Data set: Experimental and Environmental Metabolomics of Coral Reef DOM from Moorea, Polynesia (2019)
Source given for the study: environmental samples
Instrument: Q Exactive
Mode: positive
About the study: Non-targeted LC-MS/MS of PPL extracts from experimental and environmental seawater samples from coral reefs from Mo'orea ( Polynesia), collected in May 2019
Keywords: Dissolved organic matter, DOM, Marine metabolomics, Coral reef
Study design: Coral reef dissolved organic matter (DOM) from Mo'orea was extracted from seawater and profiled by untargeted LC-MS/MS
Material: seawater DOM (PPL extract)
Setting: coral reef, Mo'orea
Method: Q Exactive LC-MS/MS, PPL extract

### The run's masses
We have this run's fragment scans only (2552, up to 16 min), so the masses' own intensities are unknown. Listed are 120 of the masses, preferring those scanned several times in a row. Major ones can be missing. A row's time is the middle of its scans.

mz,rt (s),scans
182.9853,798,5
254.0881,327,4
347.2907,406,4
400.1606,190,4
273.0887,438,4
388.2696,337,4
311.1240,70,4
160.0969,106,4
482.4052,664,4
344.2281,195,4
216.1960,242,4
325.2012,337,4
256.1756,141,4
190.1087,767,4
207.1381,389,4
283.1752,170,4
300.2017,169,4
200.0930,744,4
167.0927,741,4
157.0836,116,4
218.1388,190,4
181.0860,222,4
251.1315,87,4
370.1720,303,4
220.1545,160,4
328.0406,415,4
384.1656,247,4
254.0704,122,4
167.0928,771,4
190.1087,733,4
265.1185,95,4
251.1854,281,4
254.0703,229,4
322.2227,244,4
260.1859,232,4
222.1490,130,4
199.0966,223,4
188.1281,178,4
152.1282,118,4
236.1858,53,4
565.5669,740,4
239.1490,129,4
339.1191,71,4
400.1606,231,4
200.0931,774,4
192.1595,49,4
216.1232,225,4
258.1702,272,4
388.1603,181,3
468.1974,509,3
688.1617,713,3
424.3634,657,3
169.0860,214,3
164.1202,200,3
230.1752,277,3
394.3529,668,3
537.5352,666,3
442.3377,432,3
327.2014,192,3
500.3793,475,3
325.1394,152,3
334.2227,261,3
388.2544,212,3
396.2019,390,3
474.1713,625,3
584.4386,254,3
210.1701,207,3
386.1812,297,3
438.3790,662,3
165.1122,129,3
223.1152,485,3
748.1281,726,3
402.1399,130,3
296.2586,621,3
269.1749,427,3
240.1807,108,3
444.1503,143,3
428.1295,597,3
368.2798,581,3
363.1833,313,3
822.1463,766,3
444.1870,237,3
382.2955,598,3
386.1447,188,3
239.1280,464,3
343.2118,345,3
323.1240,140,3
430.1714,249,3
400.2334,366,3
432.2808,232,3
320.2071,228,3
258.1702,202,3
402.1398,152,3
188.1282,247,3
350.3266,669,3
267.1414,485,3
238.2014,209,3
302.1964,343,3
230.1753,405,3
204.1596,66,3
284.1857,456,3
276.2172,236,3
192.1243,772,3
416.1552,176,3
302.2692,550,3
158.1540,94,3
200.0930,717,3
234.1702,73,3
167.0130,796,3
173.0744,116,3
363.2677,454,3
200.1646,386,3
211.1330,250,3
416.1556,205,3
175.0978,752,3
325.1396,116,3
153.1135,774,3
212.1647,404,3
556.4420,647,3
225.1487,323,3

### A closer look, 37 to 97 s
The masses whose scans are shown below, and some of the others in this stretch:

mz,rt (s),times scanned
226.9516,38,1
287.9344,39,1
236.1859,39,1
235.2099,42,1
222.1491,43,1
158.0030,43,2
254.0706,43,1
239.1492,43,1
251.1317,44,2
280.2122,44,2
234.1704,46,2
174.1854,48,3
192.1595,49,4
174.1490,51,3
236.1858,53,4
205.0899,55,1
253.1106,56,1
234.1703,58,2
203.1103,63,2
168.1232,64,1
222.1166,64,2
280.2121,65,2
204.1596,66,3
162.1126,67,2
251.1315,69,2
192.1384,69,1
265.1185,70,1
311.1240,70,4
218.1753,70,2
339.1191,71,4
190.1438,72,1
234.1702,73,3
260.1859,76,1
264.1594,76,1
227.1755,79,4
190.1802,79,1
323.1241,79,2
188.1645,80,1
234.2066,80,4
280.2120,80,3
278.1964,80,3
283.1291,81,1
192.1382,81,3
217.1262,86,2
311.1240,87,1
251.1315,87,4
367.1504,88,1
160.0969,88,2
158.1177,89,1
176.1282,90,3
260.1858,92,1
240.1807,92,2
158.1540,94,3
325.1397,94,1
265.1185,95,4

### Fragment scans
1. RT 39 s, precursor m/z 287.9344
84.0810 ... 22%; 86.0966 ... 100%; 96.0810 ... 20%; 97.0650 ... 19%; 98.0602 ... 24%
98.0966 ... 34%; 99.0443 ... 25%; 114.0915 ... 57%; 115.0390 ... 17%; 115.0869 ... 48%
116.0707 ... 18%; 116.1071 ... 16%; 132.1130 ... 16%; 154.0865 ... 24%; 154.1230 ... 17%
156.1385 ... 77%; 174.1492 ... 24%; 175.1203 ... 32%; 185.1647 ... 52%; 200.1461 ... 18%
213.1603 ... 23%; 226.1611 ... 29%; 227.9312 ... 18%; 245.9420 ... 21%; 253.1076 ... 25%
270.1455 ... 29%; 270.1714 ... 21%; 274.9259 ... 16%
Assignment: Small ions: 86.0966 C5H12N+, 84.0810 C5H10N+. No confident formula. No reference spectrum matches.

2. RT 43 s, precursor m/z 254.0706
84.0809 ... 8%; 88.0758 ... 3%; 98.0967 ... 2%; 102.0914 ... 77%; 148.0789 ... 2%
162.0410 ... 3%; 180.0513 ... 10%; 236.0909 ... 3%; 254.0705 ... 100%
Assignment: Precursor ion composition C9H12N5O2S+; no structure assigned.
Fragment ions:
84.0809 C5H10N+
180.0513 C6H6N5O2+ (loss of C3H6S)
254.0705 C9H12N5O2S+ precursor

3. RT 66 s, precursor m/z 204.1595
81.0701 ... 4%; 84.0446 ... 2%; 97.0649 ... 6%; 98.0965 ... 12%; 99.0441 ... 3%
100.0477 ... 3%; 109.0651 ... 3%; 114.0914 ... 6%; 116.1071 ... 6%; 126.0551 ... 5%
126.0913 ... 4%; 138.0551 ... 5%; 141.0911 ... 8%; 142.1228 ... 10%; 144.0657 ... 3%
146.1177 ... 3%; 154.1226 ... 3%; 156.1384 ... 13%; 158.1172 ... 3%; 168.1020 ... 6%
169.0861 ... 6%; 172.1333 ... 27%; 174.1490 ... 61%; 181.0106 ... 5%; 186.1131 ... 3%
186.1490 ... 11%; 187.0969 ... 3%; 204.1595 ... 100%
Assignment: Composition C10H22NO3+; not identified further.
Fragment ions:
81.0701 C6H9+
84.0446 C4H6NO+
97.0649 C6H9O+
98.0965 C6H12N+
99.0441 C5H7O2+
109.0651 C7H9O+
114.0914 C6H12NO+ (loss of C4H10O2)
116.1071 C6H14NO+ (loss of C4H8O2)
126.0913 C7H12NO+
141.0911 C8H13O2+
142.1228 C8H16NO+ (loss of C2H6O2)
146.1177 C7H16NO2+ (loss of C3H6O)
154.1226 C9H16NO+
156.1384 C9H18NO+ (loss of CH4O2)
158.1172 C8H16NO2+ (loss of C2H6O)
172.1333 C9H18NO2+ (loss of CH4O)
174.1490 C9H20NO2+ (loss of CH2O)
186.1490 C10H20NO2+ (loss of H2O)
204.1595 C10H22NO3+ precursor

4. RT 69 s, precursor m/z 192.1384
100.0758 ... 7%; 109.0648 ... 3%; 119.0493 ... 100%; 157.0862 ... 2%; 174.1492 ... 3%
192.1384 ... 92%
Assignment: Composition C12H18NO+; not identified further. Class: Benzene and substituted derivatives.
Fragment ions:
100.0758 C5H10NO+ (loss of C7H8)
119.0493 C8H7O+ (loss of C4H11N)
192.1384 C12H18NO+ precursor

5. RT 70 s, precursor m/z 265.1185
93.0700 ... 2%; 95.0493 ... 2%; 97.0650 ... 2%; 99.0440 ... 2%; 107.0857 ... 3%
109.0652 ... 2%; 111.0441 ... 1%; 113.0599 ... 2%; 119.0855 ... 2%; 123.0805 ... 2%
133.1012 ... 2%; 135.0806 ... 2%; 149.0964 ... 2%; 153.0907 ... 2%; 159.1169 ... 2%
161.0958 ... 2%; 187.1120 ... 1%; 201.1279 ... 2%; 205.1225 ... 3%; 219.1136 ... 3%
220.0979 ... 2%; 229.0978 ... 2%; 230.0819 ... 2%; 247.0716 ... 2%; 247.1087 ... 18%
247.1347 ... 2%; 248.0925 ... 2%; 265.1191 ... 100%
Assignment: Composition C13H17N2O4+; not identified further.
Fragment ions:
93.0700 C7H9+
95.0493 C6H7O+
97.0650 C6H9O+
99.0440 C5H7O2+
107.0857 C8H11+
109.0652 C7H9O+
111.0441 C6H7O2+
113.0599 C6H9O2+
119.0855 C9H11+
123.0805 C8H11O+
133.1012 C10H13+
135.0806 C9H11O+
149.0964 C10H13O+
153.0907 C9H13O2+
159.1169 C12H15+
161.0958 C11H13O+
219.1136 C12H15N2O2+ (loss of CH2O2)
220.0979 C12H14NO3+ (loss of CH3NO)
229.0978 C13H13N2O2+ (loss of 2 H2O)
230.0819 C13H12NO3+ (loss of H2O + NH3)
247.1087 C13H15N2O3+ (loss of H2O)
248.0925 C13H14NO4+ (loss of NH3)
265.1191 C13H17N2O4+ precursor

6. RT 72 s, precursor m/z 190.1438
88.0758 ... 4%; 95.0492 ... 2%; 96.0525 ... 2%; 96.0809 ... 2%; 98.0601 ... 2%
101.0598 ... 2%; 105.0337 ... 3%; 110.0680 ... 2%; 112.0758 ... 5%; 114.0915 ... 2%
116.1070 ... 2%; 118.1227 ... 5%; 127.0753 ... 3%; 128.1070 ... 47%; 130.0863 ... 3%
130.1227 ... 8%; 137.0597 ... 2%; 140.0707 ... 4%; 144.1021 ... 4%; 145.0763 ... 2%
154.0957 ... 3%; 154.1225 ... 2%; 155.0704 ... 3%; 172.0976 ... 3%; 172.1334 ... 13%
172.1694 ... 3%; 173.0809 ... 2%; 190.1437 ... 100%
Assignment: C9H20NO3+; most likely C9H19NO3 as [M+H]+. No structure assigned.
Fragment ions:
88.0758 C4H10NO+
95.0492 C6H7O+
98.0601 C5H8NO+
112.0758 C6H10NO+
116.1070 C6H14NO+ (loss of C3H6O2)
118.1227 C6H16NO+ (loss of C3H4O2)
127.0753 C7H11O2+
128.1070 C7H14NO+ (loss of C2H6O2)
130.0863 C6H12NO2+ (loss of C3H8O)
130.1227 C7H16NO+ (loss of C2H4O2)
144.1021 C7H14NO2+ (loss of C2H6O)
172.1334 C9H18NO2+ (loss of H2O)
190.1437 C9H20NO3+ precursor

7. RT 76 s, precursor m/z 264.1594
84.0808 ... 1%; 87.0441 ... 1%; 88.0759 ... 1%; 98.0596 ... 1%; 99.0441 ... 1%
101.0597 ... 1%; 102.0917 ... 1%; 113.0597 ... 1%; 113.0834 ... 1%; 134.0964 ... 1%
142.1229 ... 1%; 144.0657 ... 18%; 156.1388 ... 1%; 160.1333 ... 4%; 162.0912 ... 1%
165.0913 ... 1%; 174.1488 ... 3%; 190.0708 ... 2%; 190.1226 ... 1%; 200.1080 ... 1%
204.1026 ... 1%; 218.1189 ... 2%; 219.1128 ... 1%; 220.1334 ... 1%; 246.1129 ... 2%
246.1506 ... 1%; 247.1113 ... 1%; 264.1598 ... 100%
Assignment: Composition C15H22NO3+; not identified further.
Fragment ions:
101.0597 C5H9O2+
142.1229 C8H16NO+
144.0657 C6H10NO3+
156.1388 C9H18NO+
160.1333 C8H18NO2+
162.0912 C10H12NO+
200.1080 C13H14NO+
204.1026 C12H14NO2+ (loss of C3H8O)
264.1598 C15H22NO3+ precursor

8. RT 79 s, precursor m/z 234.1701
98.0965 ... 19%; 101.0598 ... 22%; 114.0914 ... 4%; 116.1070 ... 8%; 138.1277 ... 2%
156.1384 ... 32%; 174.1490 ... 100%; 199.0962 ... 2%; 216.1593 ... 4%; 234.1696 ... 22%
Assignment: Composition C11H24NO4+; not identified further. Class: Carboxylic acids and derivatives.
Fragment ions:
98.0965 C6H12N+
101.0598 C5H9O2+
114.0914 C6H12NO+
116.1070 C6H14NO+
156.1384 C9H18NO+ (loss of C2H6O3)
174.1490 C9H20NO2+ (loss of C2H4O2)
216.1593 C11H22NO3+ (loss of H2O)
234.1696 C11H24NO4+ precursor

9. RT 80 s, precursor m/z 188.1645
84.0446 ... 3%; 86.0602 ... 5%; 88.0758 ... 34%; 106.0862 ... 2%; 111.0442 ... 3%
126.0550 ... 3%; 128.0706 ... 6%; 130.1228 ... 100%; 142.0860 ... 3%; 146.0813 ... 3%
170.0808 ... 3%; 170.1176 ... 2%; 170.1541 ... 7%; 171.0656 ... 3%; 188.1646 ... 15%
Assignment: C10H22NO2+; most likely C10H21NO2 as [M+H]+. No structure assigned.
Fragment ions:
86.0602 C4H8NO+
88.0758 C4H10NO+
130.1228 C7H16NO+ (loss of C3H6O)
170.1541 C10H20NO+ (loss of H2O)
188.1646 C10H22NO2+ precursor

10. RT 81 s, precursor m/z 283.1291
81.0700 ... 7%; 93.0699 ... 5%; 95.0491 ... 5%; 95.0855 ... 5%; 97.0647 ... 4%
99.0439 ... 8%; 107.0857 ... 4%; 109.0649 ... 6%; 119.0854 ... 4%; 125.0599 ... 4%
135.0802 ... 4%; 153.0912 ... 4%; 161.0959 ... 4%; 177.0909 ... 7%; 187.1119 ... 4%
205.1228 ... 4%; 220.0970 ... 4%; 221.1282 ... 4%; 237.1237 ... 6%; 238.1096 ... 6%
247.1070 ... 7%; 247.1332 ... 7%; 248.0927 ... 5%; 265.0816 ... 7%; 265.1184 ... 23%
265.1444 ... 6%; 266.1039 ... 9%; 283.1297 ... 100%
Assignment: Composition C13H19N2O5+; not identified further.
Fragment ions:
81.0700 C6H9+
93.0699 C7H9+
95.0491 C6H7O+
95.0855 C7H11+
97.0647 C6H9O+
99.0439 C5H7O2+
107.0857 C8H11+
109.0649 C7H9O+
119.0854 C9H11+
125.0599 C7H9O2+
135.0802 C9H11O+
153.0912 C9H13O2+
161.0959 C11H13O+
177.0909 C11H13O2+
220.0970 C12H14NO3+ (loss of CH5NO2)
221.1282 C12H17N2O2+ (loss of CH2O3)
237.1237 C12H17N2O3+ (loss of CH2O2)
247.1070 C13H15N2O3+ (loss of 2 H2O)
248.0927 C13H14NO4+ (loss of H2O + NH3)
265.1184 C13H17N2O4+ (loss of H2O)
283.1297 C13H19N2O5+ precursor

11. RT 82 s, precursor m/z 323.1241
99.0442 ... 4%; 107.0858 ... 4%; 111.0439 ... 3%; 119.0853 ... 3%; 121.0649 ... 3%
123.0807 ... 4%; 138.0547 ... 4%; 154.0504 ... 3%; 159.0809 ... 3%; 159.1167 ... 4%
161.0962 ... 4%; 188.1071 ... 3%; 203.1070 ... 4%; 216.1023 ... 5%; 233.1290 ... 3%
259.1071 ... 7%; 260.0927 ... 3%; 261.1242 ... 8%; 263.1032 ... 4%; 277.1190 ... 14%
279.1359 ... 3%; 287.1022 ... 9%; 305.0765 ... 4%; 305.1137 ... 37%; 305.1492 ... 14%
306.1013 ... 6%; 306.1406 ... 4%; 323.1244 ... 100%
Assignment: Composition C15H19N2O6+; not identified further.
Fragment ions:
99.0442 C5H7O2+
107.0858 C8H11+
111.0439 C6H7O2+
119.0853 C9H11+
121.0649 C8H9O+
123.0807 C8H11O+
138.0547 C7H8NO2+
154.0504 C7H8NO3+
159.0809 C11H11O+
159.1167 C12H15+
161.0962 C11H13O+
188.1071 C12H14NO+
203.1070 C13H15O2+
216.1023 C13H14NO2+
233.1290 C13H17N2O2+ (loss of C2H2O4)
259.1071 C14H15N2O3+ (loss of CH2O2 + H2O)
260.0927 C14H14NO4+ (loss of CH5NO2)
261.1242 C14H17N2O3+ (loss of CH2O3)
263.1032 C13H15N2O4+ (loss of C2H4O2)
277.1190 C14H17N2O4+ (loss of CH2O2)
287.1022 C15H15N2O4+ (loss of 2 H2O)
305.1137 C15H17N2O5+ (loss of H2O)
323.1244 C15H19N2O6+ precursor

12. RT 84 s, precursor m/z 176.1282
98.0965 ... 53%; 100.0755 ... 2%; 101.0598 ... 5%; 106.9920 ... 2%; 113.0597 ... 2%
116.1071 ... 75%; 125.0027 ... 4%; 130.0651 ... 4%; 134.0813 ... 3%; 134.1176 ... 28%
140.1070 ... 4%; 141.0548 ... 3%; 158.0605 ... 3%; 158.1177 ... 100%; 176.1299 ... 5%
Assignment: C8H18NO3+; most likely C8H17NO3 as [M+H]+. No structure assigned.
Fragment ions:
98.0965 C6H12N+ (loss of C2H6O3)
101.0598 C5H9O2+ (loss of C3H9NO)
116.1071 C6H14NO+ (loss of C2H4O2)
134.1176 C6H16NO2+ (loss of C2H2O)
140.1070 C8H14NO+ (loss of 2 H2O)
158.1177 C8H16NO2+ (loss of H2O)
176.1299 C8H18NO3+ precursor
Chance of each structure for C8H17NO3 [M+H]+:
N,N-bis(2-hydroxypropyl)acetamide, CC(=O)N(CC(C)O)CC(C)O (0.12)
none of these (0.88)

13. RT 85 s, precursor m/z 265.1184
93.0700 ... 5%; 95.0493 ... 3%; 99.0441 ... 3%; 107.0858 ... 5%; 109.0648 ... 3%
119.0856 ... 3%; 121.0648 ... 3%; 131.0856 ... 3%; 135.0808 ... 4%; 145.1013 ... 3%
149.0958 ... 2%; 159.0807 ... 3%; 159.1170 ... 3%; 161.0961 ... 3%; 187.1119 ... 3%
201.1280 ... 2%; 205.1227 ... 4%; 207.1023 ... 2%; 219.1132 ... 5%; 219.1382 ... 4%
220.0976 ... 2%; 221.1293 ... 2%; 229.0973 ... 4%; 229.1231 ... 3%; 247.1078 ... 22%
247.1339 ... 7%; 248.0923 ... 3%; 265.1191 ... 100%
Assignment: Composition C13H17N2O4+; not identified further.
Fragment ions:
93.0700 C7H9+
95.0493 C6H7O+
99.0441 C5H7O2+
107.0858 C8H11+
109.0648 C7H9O+
119.0856 C9H11+
121.0648 C8H9O+
131.0856 C10H11+
135.0808 C9H11O+
145.1013 C11H13+
149.0958 C10H13O+
159.0807 C11H11O+
159.1170 C12H15+
161.0961 C11H13O+
207.1023 C12H15O3+ (loss of CH2N2O)
219.1132 C12H15N2O2+ (loss of CH2O2)
220.0976 C12H14NO3+ (loss of CH3NO)
221.1293 C12H17N2O2+ (loss of CO2)
229.0973 C13H13N2O2+ (loss of 2 H2O)
247.1078 C13H15N2O3+ (loss of H2O)
248.0923 C13H14NO4+ (loss of NH3)
265.1191 C13H17N2O4+ precursor

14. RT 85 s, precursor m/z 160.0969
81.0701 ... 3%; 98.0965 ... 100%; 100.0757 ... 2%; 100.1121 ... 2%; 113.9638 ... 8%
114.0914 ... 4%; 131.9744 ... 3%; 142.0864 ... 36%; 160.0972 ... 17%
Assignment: C7H14NO3+; most likely C7H13NO3 as [M+H]+. No structure assigned.
Fragment ions:
98.0965 C6H12N+ (loss of CH2O3)
142.0864 C7H12NO2+ (loss of H2O)
160.0972 C7H14NO3+ precursor
Chance of each structure for C7H13NO3 [M+H]+:
7-amino-3-oxoheptanoic acid, NCCCCC(=O)CC(=O)O (0.10)
none of these (0.90)

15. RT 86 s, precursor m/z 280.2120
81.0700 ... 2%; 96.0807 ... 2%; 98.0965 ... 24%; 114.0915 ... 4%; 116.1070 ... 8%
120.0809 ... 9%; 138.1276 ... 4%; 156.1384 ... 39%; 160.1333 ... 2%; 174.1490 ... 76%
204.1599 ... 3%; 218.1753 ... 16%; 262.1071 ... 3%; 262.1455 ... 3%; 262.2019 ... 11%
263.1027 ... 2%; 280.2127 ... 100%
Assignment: Composition C13H30NO5+; not identified further.
Fragment ions:
98.0965 C6H12N+
114.0915 C6H12NO+
116.1070 C6H14NO+
120.0809 C8H10N+
138.1276 C9H16N+
174.1490 C9H20NO2+
218.1753 C11H24NO3+ (loss of C2H6O2)
262.2019 C13H28NO4+ (loss of H2O)
280.2127 C13H30NO5+ precursor

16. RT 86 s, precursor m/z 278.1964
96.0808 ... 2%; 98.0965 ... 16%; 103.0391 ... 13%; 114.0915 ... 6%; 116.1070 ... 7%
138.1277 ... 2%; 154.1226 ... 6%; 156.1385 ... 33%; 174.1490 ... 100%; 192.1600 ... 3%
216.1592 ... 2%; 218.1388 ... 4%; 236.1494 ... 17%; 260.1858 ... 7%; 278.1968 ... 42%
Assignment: Composition C13H28NO5+; not identified further. Class: Carboxylic acids and derivatives.
Fragment ions:
98.0965 C6H12N+
103.0391 C4H7O3+
114.0915 C6H12NO+
116.1070 C6H14NO+
156.1385 C9H18NO+
174.1490 C9H20NO2+
218.1388 C10H20NO4+ (loss of C3H8O)
236.1494 C10H22NO5+ (loss of C3H6)
260.1858 C13H26NO4+ (loss of H2O)
278.1968 C13H28NO5+ precursor

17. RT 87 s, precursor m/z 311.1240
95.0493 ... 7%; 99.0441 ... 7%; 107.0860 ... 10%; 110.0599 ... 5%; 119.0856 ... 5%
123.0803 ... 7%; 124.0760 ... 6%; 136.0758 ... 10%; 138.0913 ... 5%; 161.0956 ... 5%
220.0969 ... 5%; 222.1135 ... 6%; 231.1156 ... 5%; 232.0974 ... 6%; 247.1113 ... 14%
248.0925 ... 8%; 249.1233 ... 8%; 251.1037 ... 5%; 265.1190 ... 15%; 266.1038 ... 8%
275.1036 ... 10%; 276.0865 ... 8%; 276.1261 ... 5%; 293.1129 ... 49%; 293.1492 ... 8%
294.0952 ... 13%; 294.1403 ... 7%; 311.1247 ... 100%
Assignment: C14H19N2O6+; most likely C14H18N2O6 as [M+H]+. No structure assigned.
Fragment ions:
95.0493 C6H7O+
99.0441 C5H7O2+
107.0860 C8H11+
110.0599 C6H8NO+
119.0856 C9H11+
123.0803 C8H11O+
124.0760 C7H10NO+
136.0758 C8H10NO+
138.0913 C8H12NO+
161.0956 C11H13O+
220.0969 C12H14NO3+ (loss of C2H5NO3)
222.1135 C12H16NO3+ (loss of C2H3NO3)
232.0974 C13H14NO3+ (loss of CH5NO3)
248.0925 C13H14NO4+ (loss of CH5NO2)
249.1233 C13H17N2O3+ (loss of CH2O3)
251.1037 C12H15N2O4+ (loss of C2H4O2)
265.1190 C13H17N2O4+ (loss of CH2O2)
275.1036 C14H15N2O4+ (loss of 2 H2O)
276.0865 C14H14NO5+ (loss of H2O + NH3)
293.1129 C14H17N2O5+ (loss of H2O)
311.1247 C14H19N2O6+ precursor

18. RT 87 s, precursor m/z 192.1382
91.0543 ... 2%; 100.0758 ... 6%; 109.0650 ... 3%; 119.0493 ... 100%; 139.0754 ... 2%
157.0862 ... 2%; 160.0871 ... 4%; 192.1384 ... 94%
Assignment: Composition C12H18NO+; not identified further.
Fragment ions:
100.0758 C5H10NO+ (loss of C7H8)
119.0493 C8H7O+ (loss of C4H11N)
192.1384 C12H18NO+ precursor

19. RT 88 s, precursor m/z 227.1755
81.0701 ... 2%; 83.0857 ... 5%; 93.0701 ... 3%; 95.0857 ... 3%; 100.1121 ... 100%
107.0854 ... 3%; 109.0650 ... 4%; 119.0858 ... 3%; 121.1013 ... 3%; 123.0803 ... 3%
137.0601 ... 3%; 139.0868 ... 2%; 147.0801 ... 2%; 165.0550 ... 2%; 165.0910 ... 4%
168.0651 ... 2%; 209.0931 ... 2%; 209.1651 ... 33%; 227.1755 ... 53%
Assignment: Composition C12H23N2O2+; not identified further.
Fragment ions:
83.0857 C6H11+
100.1121 C6H14N+
209.1651 C12H21N2O+ (loss of H2O)
227.1755 C12H23N2O2+ precursor

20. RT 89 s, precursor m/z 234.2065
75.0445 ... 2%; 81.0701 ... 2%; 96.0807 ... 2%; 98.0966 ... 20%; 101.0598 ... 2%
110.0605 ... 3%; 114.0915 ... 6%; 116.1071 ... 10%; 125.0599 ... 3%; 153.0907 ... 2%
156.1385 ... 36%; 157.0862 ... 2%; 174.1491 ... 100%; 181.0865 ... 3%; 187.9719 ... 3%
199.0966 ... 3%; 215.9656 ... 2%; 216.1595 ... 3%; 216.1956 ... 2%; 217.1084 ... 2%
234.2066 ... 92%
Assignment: Composition C12H28NO3+; not identified further. Class: Organooxygen compounds.
Fragment ions:
98.0966 C6H12N+
114.0915 C6H12NO+
116.1071 C6H14NO+
156.1385 C9H18NO+
174.1491 C9H20NO2+ (loss of C3H8O)
234.2066 C12H28NO3+ precursor

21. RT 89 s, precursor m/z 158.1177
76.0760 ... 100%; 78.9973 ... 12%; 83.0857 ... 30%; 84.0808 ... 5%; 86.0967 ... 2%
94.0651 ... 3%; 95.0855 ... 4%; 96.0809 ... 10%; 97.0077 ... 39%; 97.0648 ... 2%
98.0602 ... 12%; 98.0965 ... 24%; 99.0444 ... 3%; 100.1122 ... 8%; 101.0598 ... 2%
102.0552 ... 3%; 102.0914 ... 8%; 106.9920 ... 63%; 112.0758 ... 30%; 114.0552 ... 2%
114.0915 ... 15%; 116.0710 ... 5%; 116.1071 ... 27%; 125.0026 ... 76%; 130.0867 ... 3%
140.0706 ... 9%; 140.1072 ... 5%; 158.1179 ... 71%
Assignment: Appears at about the same time as scan 12, and the two masses fit one molecule, C8H17NO3, as [M+H]+ there and [M+H-H2O]+ here. That would make the ion C8H16NO2+.
Fragment ions:
76.0760 C3H10NO+ (loss of C5H6O)
83.0857 C6H11+ (loss of C2H5NO2)
84.0808 C5H10N+ (loss of C3H6O2)
95.0855 C7H11+ (loss of CH5NO2)
96.0809 C6H10N+ (loss of C2H6O2)
98.0602 C5H8NO+ (loss of C3H8O)
98.0965 C6H12N+ (loss of C2H4O2)
100.1122 C6H14N+ (loss of C2H2O2)
102.0914 C5H12NO+ (loss of C3H4O)
112.0758 C6H10NO+ (loss of C2H6O)
114.0915 C6H12NO+ (loss of C2H4O)
116.0710 C5H10NO2+ (loss of C3H6)
116.1071 C6H14NO+ (loss of C2H2O)
140.1072 C8H14NO+ (loss of H2O)
158.1179 C8H16NO2+ precursor

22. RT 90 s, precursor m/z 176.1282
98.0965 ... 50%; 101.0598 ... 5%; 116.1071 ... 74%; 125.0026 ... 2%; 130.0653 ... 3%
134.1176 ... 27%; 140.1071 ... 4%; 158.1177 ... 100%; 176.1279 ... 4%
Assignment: C8H18NO3+; most likely C8H17NO3 as [M+H]+. No structure assigned.
Fragment ions:
98.0965 C6H12N+ (loss of C2H6O3)
101.0598 C5H9O2+ (loss of C3H9NO)
116.1071 C6H14NO+ (loss of C2H4O2)
134.1176 C6H16NO2+ (loss of C2H2O)
140.1071 C8H14NO+ (loss of 2 H2O)
158.1177 C8H16NO2+ (loss of H2O)
176.1279 C8H18NO3+ precursor
Chance of each structure for C8H17NO3 [M+H]+:
N,N-bis(2-hydroxypropyl)acetamide, CC(=O)N(CC(C)O)CC(C)O (0.12)
none of these (0.88)

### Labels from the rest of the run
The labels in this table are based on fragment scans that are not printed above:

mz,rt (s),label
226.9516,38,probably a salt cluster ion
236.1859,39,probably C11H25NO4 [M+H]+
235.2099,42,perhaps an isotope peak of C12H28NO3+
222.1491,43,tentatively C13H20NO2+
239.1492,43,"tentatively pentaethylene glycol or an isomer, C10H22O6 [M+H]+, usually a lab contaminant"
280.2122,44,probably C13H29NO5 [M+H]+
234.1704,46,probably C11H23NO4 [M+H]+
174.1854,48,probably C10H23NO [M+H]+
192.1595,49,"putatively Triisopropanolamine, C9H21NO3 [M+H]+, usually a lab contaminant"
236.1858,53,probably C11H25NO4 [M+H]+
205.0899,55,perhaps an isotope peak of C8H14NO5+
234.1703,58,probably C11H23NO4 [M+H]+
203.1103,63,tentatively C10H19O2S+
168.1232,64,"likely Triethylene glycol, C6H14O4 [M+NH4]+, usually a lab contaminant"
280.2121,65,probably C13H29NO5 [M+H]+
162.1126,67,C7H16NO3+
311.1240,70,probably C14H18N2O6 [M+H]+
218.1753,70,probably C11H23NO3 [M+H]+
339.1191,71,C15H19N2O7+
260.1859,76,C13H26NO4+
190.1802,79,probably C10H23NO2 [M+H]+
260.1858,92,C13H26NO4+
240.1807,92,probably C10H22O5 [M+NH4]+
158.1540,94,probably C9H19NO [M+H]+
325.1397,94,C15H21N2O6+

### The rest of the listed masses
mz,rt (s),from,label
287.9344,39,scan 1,unassigned
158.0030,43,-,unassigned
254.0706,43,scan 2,C9H12N5O2S+
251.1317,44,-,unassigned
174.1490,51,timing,"probably [M+H-H2O]+ of the molecule that gives 192.1595 (putatively Triisopropanolamine), usually a lab contaminant"
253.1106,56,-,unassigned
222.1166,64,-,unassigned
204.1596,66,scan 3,C10H22NO3+
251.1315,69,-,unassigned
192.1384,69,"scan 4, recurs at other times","C12H18NO+ (perhaps background, or a peak's tail)"
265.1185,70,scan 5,C13H17N2O4+
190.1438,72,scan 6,probably C9H19NO3 [M+H]+
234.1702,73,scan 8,C11H24NO4+
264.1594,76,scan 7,C15H22NO3+
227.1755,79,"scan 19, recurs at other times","C12H23N2O2+ (perhaps background, or a peak's tail)"
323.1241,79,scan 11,C15H19N2O6+
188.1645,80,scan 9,probably C10H21NO2 [M+H]+
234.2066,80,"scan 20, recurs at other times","C12H28NO3+ (perhaps background, or a peak's tail)"
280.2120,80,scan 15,C13H30NO5+
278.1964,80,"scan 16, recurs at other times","C13H28NO5+ (perhaps background, or a peak's tail)"
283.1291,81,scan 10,C13H19N2O5+
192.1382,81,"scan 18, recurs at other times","C12H18NO+ (perhaps background, or a peak's tail)"
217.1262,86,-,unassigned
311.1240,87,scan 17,probably C14H18N2O6 [M+H]+
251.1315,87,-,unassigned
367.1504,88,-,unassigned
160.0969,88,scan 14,probably C7H13NO3 [M+H]+
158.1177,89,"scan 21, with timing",probably [M+H-H2O]+ of the molecule that gives 176.1282 (C8H17NO3)
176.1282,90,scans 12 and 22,probably C8H17NO3 [M+H]+
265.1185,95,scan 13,C13H17N2O4+

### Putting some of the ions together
- At 49 s, 2 masses probably come from one molecule, putatively Triisopropanolamine (C9H21NO3), usually a lab contaminant: 192.1595 [M+H]+ and 174.1490 [M+H-H2O]+.
- At 90 s, 2 masses probably come from one molecule, C8H17NO3: 176.1282 [M+H]+ and 158.1177 [M+H-H2O]+.